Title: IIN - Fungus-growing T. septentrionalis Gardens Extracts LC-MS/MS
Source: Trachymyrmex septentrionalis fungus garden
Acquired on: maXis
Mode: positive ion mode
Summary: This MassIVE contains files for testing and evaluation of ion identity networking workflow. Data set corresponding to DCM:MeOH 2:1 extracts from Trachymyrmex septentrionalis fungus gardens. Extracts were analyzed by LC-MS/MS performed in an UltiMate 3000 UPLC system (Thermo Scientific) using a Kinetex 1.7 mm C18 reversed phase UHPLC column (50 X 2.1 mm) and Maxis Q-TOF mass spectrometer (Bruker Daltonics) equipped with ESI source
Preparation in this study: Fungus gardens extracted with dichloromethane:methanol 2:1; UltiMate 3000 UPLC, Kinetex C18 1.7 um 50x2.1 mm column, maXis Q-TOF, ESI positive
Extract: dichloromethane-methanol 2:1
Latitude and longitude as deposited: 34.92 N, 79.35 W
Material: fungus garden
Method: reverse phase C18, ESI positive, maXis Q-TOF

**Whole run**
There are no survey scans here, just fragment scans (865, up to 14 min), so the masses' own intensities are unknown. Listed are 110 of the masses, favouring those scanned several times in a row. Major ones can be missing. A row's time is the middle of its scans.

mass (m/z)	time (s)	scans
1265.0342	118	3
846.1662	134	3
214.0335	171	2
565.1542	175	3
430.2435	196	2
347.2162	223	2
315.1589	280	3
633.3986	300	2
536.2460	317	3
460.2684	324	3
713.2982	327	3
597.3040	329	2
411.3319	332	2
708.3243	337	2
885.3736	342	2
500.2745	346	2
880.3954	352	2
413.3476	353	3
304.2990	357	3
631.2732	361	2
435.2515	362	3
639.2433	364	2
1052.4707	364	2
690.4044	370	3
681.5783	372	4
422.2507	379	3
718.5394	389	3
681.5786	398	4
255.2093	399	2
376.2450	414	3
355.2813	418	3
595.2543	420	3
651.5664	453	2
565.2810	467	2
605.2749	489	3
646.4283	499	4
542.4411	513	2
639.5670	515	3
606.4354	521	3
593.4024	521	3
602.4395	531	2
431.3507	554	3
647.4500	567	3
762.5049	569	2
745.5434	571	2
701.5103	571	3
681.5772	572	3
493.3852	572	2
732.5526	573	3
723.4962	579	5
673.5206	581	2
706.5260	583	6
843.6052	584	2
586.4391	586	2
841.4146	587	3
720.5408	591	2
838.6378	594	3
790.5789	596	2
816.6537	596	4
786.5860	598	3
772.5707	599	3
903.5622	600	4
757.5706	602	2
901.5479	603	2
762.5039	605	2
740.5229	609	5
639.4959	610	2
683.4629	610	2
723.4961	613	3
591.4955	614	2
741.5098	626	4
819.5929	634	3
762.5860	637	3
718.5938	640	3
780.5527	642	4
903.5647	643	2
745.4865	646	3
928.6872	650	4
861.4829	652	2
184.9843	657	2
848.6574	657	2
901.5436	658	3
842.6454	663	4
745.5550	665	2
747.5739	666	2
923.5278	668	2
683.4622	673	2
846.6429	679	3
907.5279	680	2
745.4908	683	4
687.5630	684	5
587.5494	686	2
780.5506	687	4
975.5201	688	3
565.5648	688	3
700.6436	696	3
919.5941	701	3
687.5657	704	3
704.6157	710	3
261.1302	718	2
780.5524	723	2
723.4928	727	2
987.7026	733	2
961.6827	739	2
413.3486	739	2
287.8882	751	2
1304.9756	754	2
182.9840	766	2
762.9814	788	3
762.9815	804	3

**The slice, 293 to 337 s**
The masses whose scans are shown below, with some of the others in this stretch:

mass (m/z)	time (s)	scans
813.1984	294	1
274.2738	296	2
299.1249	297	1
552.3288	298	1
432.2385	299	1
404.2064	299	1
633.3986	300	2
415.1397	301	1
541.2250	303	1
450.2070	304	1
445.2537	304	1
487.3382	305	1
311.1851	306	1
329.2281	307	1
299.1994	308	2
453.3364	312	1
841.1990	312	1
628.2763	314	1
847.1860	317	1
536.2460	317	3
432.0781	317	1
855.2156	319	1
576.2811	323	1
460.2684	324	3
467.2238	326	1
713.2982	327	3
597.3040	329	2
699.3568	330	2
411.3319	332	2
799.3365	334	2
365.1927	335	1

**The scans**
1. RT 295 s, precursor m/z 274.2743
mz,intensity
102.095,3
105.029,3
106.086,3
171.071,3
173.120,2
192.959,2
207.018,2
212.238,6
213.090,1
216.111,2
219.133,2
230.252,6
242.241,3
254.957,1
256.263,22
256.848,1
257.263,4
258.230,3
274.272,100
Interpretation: Composition C16H36NO2+; not identified further. This scan alone may not settle the call. Confidence 0.94.
Ranked candidates:
Palmitic acid, CCCCCCCCCCCCCCCC(=O)O as [M+NH4]+: 0.11
Lauryldiethanolamine, CCCCCCCCCCCCN(CCO)CCO as [M+H]+: 0.05
none of these: 0.84
Fragment ions:
274.272 C16H36NO2+ (precursor)
256.263 C16H34NO+ loss of H2O
212.238 C14H30N+ loss of C2H6O2
106.086 C4H12NO2+ loss of C12H24

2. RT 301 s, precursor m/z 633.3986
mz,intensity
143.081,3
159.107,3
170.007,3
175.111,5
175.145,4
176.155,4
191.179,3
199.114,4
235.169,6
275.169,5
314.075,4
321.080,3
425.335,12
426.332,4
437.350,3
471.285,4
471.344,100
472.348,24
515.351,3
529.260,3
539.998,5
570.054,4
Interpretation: Likely formula C36H56O9 ([M+H]+, ion C36H57O9+). This scan alone may not settle the call. Confidence 0.79.
Ranked candidates for C36H56O9 [M+H]+:
CC1(C(=O)OC2OC(CO)C(O)C(O)C2O)CCC2(C)CCC3(C)C(=CC(=O)C4C5(C)CCC(O)C(C)(C)C5CCC43C)C2C1: 0.18
CC1(C)CCC2(C(=O)OC3OC(CO)C(O)C(O)C3O)CCC3(C)C(=CC(=O)C4C5(C)CCC(O)C(C)(C)C5CCC43C)C2C1: 0.10
none of these: 0.72
Fragment ions:
471.344 C30H47O4+ loss of C6H10O5
235.169 C15H23O2+
175.111 C12H15O+

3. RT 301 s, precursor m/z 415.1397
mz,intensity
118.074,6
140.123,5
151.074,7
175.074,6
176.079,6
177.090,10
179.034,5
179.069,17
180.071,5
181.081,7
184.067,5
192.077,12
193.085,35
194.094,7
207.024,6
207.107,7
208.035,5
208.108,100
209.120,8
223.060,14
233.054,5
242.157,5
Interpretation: Best ion formula, uncertain: C22H23O8+. Confidence 0.60.
Fragment ions:
223.060 C11H11O5+ loss of C11H12O3
193.085 C11H13O3+
179.069 C10H11O3+
179.034 C9H7O4+
177.090 C11H13O2+

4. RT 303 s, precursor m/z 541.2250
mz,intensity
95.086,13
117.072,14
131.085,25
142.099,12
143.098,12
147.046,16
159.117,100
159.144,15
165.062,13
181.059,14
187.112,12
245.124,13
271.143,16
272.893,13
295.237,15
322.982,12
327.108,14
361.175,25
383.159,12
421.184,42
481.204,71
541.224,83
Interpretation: Best ion formula, uncertain: C31H30FN4O4+. Confidence 0.58.
Fragment ions:
541.224 C31H30FN4O4+ (precursor)
481.204 C29H26FN4O2+ loss of C2H4O2
327.108 C16H15N4O4+
245.124 C9H17N4O4+
181.059 C8H9N2O3+
147.046 C6H8FO3+
143.098 C7H12FN2+
131.085 C10H11+
117.072 C6H10FO+
95.086 C7H11+

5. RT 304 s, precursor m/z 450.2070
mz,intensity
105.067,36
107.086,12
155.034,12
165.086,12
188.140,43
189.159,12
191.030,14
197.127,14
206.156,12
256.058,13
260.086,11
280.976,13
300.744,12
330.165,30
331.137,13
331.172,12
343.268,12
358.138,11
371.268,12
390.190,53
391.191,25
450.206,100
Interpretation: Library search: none. Candidate ion formulas, none certain: C18H32N3O10+, score 0.11. Small ions: 107.086 C8H11+.

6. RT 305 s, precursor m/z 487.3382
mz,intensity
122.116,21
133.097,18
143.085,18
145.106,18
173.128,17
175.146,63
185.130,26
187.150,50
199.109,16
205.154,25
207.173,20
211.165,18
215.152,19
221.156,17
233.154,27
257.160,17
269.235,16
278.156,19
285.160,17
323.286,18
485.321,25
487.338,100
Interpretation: Best ion formula, uncertain: C30H47O5+. This scan alone may not settle the call. Much of the strong signal is not assigned to this ion.

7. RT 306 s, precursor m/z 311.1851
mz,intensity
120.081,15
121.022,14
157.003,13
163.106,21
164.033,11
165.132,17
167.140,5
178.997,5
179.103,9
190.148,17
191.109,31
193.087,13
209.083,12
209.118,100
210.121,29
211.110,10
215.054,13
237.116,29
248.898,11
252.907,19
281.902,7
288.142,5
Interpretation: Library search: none. Formula: undetermined. Small ions: 163.106 C6H15N2O3+, 120.081 C8H10N+.

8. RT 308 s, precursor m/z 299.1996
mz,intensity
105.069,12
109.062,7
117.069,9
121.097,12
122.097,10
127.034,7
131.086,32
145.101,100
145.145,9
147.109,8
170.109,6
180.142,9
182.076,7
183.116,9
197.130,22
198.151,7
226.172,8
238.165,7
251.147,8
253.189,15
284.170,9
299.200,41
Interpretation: Composition C20H27O2+; not identified further. Confidence 0.98.
Ranked candidates:
CC(C)(O)c1ccc2c(c1)CCC1C(C)(C(=O)O)CCCC21C as [M+H-H2O]+: 0.25
C=C(C)c1ccc2c(c1)CCC1C(C)(C(=O)O)CCCC21C as [M+H]+: 0.06
CC12CCC3C(CCC4CC(=O)C5=C(C5)C43C)C1CCC2=O as [M+H]+: 0.05
C=C(C)C(=O)OC1(C)c2ccccc2CCC12CCCCC2 as [M+H]+: 0.04
none of these: 0.60
Fragment ions:
299.200 C20H27O2+ (precursor)
183.116 C14H15+ loss of C6H12O2
145.101 C11H13+ loss of C9H14O2
131.086 C10H11+ loss of C10H16O2
117.069 C9H9+ loss of C11H18O2
105.069 C8H9+ loss of C12H18O2

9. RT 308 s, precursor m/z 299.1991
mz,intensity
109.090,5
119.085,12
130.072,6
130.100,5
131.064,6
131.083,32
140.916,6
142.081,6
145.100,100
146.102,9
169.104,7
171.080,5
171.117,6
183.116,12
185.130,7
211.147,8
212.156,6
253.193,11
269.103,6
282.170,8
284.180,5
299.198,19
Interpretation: Composition C20H27O2+; not identified further. Confidence 0.92.
Fragment ions:
299.198 C20H27O2+ (precursor)
253.193 C19H25+ loss of CH2O2
211.147 C16H19+ loss of C4H8O2
183.116 C14H15+ loss of C6H12O2
171.117 C13H15+ loss of C7H12O2
171.080 C12H11O+ loss of C8H16O
145.100 C11H13+ loss of C9H14O2
119.085 C9H11+ loss of C11H16O2

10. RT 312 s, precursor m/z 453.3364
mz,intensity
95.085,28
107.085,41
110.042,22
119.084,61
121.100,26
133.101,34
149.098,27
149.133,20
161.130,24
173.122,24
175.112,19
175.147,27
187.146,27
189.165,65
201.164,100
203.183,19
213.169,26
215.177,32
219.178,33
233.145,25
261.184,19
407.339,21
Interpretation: Composition C30H45O3+; not identified further. Much of the strong signal is not assigned to this ion.

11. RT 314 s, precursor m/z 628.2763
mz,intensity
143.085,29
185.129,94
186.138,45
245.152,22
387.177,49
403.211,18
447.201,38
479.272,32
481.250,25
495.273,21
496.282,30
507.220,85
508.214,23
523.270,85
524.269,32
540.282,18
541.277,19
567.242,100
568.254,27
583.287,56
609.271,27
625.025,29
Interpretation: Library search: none. Formula: undetermined. Neutral losses: C2H4O2 to 568.254.

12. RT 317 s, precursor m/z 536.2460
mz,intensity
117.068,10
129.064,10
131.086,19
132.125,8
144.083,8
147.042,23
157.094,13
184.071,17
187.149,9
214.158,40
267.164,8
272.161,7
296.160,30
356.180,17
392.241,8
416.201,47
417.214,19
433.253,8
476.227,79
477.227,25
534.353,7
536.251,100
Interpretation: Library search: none. Formula: undetermined. Neutral losses: C2H4O2 to 476.227, C6H12O6 to 356.180. Small ions: 131.086 C10H11+.

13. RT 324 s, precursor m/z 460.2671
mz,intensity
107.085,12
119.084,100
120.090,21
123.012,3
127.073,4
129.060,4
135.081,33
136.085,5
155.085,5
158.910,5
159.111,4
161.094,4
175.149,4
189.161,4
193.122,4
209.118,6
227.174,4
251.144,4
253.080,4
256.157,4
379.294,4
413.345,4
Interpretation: Composition C26H38NO6+; not identified further. Confidence 0.93.
Fragment ions:
251.144 C18H19O+
209.118 C12H17O3+
175.149 C13H19+
155.085 C12H11+
135.081 C9H11O+
119.084 C9H11+
107.085 C8H11+

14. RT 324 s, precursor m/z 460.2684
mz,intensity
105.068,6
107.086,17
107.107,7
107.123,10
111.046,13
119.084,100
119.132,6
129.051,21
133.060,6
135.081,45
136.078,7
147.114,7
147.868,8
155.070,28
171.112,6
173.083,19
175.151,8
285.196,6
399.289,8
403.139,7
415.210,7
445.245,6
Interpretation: Best ion formula, uncertain: C26H38NO6+. Much of the strong signal is not assigned to this ion.

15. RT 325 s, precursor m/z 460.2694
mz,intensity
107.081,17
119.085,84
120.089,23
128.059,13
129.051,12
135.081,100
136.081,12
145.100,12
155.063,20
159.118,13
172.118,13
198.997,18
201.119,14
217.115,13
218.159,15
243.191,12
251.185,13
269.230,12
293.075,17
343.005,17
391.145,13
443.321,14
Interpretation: Composition C26H38NO6+; not identified further. This scan alone may not settle the call. Much of the strong signal is not assigned to this ion.

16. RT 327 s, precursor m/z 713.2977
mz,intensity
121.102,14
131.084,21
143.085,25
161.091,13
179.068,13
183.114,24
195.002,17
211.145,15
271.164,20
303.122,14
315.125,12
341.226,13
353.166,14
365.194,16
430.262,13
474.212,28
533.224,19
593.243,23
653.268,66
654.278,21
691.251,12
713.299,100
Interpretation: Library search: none. Formula: undetermined. Small ions: 161.091 C6H13N2O3+, 143.085 C11H11+, 121.102 C9H13+.

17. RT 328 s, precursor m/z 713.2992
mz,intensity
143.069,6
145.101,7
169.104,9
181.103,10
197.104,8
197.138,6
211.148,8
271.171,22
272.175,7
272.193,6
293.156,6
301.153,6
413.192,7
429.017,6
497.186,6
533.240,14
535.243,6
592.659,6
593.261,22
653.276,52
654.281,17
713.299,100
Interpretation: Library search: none. Formula: undetermined. Neutral losses: C2H4O2 to 653.276, C6H12O6 to 533.240.

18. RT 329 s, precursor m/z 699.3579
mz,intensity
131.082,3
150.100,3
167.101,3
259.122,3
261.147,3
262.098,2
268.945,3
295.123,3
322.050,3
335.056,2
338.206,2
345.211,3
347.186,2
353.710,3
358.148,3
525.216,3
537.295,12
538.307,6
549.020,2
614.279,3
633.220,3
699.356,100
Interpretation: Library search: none. Formula: undetermined.

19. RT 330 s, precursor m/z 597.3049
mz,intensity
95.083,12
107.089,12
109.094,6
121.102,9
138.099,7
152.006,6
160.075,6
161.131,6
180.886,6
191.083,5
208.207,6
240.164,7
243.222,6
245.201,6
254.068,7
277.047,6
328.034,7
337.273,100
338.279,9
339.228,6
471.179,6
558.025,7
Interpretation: Tentatively the lipid LPI 18:2 (C27H49O12P, [M+H]+). Confidence 0.58.
Fragment ions:
339.228 C16H36O5P+
337.273 C21H37O3+
191.083 C8H16O3P+
161.131 C12H17+
121.102 C9H13+

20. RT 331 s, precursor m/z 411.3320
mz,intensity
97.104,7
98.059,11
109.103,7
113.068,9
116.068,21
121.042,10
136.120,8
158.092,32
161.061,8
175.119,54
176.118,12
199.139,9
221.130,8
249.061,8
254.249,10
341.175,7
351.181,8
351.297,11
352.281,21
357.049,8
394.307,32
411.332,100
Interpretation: Likely formula C22H42N4O3 ([M+H]+, ion C22H43N4O3+). Confidence 0.81. Likely class: Carboxylic acids and derivatives.
Fragment ions:
411.332 C22H43N4O3+ (precursor)
394.307 C22H40N3O3+ loss of NH3
254.249 C16H32NO+ loss of C6H11N3O2
221.130 C17H17+
176.118 C10H14N3+
175.119 C6H15N4O2+
161.061 C10H9O2+
158.092 C6H12N3O2+
98.059 C5H8NO+

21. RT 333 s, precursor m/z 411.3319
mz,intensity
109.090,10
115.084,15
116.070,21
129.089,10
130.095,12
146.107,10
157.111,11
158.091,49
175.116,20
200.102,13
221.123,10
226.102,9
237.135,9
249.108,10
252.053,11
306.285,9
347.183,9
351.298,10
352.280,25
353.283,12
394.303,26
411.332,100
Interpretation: Likely formula C22H42N4O3 ([M+H]+, ion C22H43N4O3+).

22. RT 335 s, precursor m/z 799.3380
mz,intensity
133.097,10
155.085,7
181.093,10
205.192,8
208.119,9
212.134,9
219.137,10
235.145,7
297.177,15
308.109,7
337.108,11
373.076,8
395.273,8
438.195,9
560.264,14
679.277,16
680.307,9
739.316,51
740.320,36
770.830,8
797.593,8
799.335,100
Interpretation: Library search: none. Formula: undetermined. Neutral losses: C2H4O2 to 739.316. Small ions: 155.085 C12H11+.

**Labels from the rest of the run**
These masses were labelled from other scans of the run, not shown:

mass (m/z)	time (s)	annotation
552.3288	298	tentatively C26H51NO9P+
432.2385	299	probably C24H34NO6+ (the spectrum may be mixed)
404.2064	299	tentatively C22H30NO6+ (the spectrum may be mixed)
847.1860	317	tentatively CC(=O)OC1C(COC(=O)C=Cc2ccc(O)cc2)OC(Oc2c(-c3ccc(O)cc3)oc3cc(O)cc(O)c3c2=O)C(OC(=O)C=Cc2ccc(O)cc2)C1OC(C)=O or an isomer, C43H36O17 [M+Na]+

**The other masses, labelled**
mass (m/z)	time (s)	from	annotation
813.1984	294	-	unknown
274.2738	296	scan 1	probably C16H36NO2+
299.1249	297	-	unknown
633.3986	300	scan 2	probably C36H56O9 [M+H]+
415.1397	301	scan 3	tentatively C22H23O8+
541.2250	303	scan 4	tentatively C31H30FN4O4+
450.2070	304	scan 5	unknown
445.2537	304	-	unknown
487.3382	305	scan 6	tentatively C30H47O5+ (the spectrum may be mixed)
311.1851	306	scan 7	unknown
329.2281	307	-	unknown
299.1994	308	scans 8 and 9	C20H27O2+
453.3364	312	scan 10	probably C30H45O3+ (the spectrum may be mixed)
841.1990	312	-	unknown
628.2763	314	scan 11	unknown
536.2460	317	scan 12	unknown
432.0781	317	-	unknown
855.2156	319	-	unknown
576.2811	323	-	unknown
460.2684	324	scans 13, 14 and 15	C26H38NO6+
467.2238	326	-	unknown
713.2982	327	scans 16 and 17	unknown
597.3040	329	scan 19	tentatively LPI 18:2, C27H49O12P [M+H]+
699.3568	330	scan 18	unknown
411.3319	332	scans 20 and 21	probably C22H42N4O3 [M+H]+
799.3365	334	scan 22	unknown
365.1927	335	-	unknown